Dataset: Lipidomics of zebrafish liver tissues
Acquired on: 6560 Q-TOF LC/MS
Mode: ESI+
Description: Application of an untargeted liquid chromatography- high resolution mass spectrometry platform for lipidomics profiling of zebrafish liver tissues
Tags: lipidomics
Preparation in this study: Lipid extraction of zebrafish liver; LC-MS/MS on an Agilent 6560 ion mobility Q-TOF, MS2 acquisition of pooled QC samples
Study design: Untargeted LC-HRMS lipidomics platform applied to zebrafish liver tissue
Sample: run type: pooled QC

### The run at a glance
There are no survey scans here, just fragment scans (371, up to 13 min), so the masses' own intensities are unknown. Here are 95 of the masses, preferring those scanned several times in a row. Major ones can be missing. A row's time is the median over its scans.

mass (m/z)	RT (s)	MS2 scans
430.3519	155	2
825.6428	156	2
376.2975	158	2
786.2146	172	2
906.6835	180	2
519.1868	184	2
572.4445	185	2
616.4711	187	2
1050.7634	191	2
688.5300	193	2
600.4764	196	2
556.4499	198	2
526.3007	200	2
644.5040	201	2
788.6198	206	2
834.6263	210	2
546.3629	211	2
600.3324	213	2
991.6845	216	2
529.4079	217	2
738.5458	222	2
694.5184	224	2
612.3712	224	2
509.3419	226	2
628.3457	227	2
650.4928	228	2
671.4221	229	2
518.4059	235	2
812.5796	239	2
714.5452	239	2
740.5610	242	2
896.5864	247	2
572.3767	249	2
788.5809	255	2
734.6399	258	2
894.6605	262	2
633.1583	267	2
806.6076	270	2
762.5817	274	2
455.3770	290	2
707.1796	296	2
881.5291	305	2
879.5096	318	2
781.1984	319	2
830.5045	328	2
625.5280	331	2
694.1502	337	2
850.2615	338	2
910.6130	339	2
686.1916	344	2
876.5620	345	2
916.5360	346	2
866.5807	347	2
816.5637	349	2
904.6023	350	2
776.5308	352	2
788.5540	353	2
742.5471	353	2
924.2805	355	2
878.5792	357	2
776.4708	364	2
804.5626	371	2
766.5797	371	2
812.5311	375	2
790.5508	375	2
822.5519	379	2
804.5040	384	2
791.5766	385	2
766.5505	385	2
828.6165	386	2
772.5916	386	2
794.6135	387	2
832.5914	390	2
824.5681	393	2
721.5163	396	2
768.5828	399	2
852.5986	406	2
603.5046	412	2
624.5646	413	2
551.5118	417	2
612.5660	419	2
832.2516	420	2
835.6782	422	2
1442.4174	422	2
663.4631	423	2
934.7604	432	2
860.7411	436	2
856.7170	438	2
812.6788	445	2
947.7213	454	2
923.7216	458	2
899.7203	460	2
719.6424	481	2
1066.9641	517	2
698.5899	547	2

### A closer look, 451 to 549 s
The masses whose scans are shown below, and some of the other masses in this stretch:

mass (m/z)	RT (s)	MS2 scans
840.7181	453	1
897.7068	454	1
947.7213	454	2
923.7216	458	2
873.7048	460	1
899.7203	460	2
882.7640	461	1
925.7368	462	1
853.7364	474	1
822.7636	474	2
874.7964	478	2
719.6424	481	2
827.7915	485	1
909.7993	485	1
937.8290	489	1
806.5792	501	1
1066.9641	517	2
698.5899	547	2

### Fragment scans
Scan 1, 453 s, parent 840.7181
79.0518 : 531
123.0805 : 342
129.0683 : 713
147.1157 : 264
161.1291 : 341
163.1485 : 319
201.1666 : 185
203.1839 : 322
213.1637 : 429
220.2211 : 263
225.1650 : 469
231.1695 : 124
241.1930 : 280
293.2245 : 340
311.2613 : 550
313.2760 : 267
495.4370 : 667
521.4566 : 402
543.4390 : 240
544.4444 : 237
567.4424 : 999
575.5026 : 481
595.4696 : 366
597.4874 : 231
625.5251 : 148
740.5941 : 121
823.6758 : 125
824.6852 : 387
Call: Tentative composition C53H94NO6+. Class: Glycerolipids.
Peak formulas, by exact mass:
  123.0805 C8H11O+
  147.1157 C11H15+
  163.1485 C12H19+
  213.1637 C16H21+
  225.1650 C17H21+
  293.2245 C22H29+
  311.2613 C22H33N+•
  313.2760 C22H35N+•
  495.4370 C31H59O4+
  521.4566 C33H61O4+
  543.4390 C35H59O4+
  544.4444 C35H60O4+•
  567.4424 C37H59O4+
  575.5026 C37H67O4+
  595.4696 C39H63O4+
  597.4874 C39H65O4+
  740.5941 C47H80O6+•
  823.6758 C53H91O6+ (NH3 lost)
  824.6852 C53H92O6+•

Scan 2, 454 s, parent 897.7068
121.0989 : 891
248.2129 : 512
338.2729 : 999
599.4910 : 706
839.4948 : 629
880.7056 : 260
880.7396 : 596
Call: Tentative composition C57H94NaO6+. This ion alone may not settle the call.

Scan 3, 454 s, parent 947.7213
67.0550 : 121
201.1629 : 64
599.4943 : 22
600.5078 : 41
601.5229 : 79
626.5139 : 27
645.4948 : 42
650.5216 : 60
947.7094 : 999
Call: Tentative composition C61H96NaO6+.
Peak formulas, by exact mass:
  67.0550 C5H7+
  201.1629 C15H21+
  650.5216 C41H71NaO4+•
  947.7094 C61H96NaO6+ precursor

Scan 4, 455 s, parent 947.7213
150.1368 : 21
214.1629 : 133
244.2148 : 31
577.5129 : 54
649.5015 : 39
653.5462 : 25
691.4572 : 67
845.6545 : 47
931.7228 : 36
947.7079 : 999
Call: Tentative composition C61H96NaO6+. This ion alone may not settle the call.

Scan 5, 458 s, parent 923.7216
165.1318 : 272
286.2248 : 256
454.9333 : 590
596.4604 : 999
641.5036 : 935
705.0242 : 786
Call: Tentative composition C59H96NaO6+. This ion alone may not settle the call.

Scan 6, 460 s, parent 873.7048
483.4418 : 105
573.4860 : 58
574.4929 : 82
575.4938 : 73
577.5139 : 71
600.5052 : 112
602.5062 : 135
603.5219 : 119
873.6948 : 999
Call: Tentative composition C55H94NaO6+.
Peak formulas, by exact mass:
  483.4418 C30H59O4+
  577.5139 C35H70NaO4+
  873.6948 C55H94NaO6+ precursor

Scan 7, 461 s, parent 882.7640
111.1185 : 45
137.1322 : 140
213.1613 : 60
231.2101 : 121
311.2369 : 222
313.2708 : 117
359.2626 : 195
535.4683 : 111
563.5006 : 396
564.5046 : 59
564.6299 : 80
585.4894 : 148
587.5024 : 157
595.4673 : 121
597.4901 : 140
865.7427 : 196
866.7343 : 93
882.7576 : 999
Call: Ion formula C56H100NO6+; adduct and structure open. Class: Glycerolipids.
Peak formulas, by exact mass:
  137.1322 C10H17+
  231.2101 C17H27+
  311.2369 C22H31O+
  359.2626 C26H33N+•
  535.4683 C34H63O4+
  563.5006 C36H67O4+
  585.4894 C38H65O4+
  587.5024 C38H67O4+
  597.4901 C39H65O4+
  866.7343 C56H98O6+•
  882.7576 C56H100NO6+ precursor

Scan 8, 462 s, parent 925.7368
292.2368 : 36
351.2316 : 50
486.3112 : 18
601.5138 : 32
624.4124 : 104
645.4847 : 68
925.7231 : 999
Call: Tentative composition C61H97O6+.
Peak formulas, by exact mass:
  351.2316 C24H31O2+
  486.3112 C33H42O3+•
  624.4124 C42H56O4+•
  645.4847 C43H65O4+
  925.7231 C61H97O6+ precursor

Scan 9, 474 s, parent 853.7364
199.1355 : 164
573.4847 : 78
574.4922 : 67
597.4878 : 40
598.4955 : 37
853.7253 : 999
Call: Tentative composition C55H97O6+. Class: Glycerolipids.
Peak formulas, by exact mass:
  573.4847 C37H65O4+
  574.4922 C37H66O4+•
  597.4878 C39H65O4+
  598.4955 C39H66O4+•
  853.7253 C55H97O6+ precursor

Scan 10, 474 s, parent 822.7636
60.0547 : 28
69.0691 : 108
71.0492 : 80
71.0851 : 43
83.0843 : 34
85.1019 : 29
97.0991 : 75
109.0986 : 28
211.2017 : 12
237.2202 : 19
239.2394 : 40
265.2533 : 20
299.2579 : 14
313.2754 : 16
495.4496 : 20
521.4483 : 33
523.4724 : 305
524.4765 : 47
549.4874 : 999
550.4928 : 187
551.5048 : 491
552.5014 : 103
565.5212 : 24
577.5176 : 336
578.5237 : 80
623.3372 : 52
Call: triacylglycerol; TG 48:1; C51H96O6; [M+NH4]+.
Peak formulas, by exact mass:
  69.0691 C5H9+
  71.0492 C4H7O+
  71.0851 C5H11+
  523.4724 C33H63O4+
  549.4874 C35H65O4+
  551.5048 C35H67O4+
  552.5014 C34H66NO4+
  577.5176 C37H69O4+

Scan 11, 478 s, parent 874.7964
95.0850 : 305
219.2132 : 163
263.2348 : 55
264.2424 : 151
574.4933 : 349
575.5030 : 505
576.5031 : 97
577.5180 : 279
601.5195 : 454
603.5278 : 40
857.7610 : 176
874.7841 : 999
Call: Level 3: TG 52:3 | C55H100O6 | [M+NH4]+. Only the total of carbons and double bonds is known.
Peak formulas, by exact mass:
  95.0850 C7H11+
  574.4933 C37H66O4+•
  575.5030 C37H67O4+
  577.5180 C37H69O4+
  601.5195 C39H69O4+
  857.7610 C55H101O6+ (NH3 lost)
  874.7841 C55H104NO6+ precursor

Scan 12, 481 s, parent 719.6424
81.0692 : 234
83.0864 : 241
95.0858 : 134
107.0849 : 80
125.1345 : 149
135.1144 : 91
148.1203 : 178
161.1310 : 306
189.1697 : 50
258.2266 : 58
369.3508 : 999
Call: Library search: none. No confident formula. Small ions: 107.0849 C8H11+, 95.0858 C7H11+, 83.0864 C6H11+, 81.0692 C6H9+.

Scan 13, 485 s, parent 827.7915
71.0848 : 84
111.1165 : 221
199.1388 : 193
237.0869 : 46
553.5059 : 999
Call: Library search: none. No confident formula. Small ions: 111.1165 C8H15+, 71.0848 C5H11+.

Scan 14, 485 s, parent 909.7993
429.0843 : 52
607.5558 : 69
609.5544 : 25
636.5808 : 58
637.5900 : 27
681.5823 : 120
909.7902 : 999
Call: Tentative composition C59H105O6+.
Peak formulas, by exact mass:
  636.5808 C44H76O2+•
  637.5900 C44H77O2+
  681.5823 C45H77O4+
  909.7902 C59H105O6+ precursor

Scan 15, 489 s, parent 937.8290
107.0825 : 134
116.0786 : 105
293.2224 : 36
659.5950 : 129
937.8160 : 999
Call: Tentative composition C61H109O6+.

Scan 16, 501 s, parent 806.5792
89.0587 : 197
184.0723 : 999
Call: Likely formula C46H80NO8P ([M+H]+, ion C46H81NO8P+). Class: Glycerophospholipids.
Peak formulas, by exact mass:
  184.0723 C5H15NO4P+

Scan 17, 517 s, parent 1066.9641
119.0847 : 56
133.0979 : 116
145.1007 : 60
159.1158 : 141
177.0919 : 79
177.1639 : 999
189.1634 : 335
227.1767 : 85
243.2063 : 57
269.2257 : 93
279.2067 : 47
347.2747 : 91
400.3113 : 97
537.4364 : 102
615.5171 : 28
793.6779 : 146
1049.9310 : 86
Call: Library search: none. No confident formula. Small ions: 145.1007 C11H13+, 119.0847 C9H11+.

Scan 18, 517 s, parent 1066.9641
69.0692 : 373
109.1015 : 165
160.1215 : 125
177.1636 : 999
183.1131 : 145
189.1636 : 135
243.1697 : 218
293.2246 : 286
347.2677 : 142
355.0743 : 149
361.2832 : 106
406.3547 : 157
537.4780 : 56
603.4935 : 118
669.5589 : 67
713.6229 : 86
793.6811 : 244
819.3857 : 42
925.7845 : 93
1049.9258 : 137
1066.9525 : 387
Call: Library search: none. No confident formula. Losses from the precursor: NH3 to 1049.9258. Small ions: 109.1015 C8H13+, 69.0692 C5H9+.

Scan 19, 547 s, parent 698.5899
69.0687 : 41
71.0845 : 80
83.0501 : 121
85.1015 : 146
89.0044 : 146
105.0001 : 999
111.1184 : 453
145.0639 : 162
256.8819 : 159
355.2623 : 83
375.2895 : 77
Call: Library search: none. No confident formula. Small ions: 85.1015 C6H13+, 83.0501 C5H7O+, 71.0845 C5H11+.

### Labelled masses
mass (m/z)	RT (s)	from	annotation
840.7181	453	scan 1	tentatively C53H94NO6+
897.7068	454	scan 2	tentatively C57H94NaO6+
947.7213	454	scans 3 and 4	tentatively C61H96NaO6+
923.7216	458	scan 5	tentatively C59H96NaO6+
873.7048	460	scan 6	tentatively C55H94NaO6+
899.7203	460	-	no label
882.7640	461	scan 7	C56H100NO6+
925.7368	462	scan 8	tentatively C61H97O6+
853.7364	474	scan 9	tentatively C55H97O6+
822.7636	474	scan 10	TG 48:1, C51H96O6 [M+NH4]+
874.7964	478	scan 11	TG 52:3, C55H100O6 [M+NH4]+
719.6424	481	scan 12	no label
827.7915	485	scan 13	no label
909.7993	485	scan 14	tentatively C59H105O6+
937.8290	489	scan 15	tentatively C61H109O6+
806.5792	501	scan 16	probably C46H80NO8P [M+H]+
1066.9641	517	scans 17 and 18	no label
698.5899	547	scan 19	no label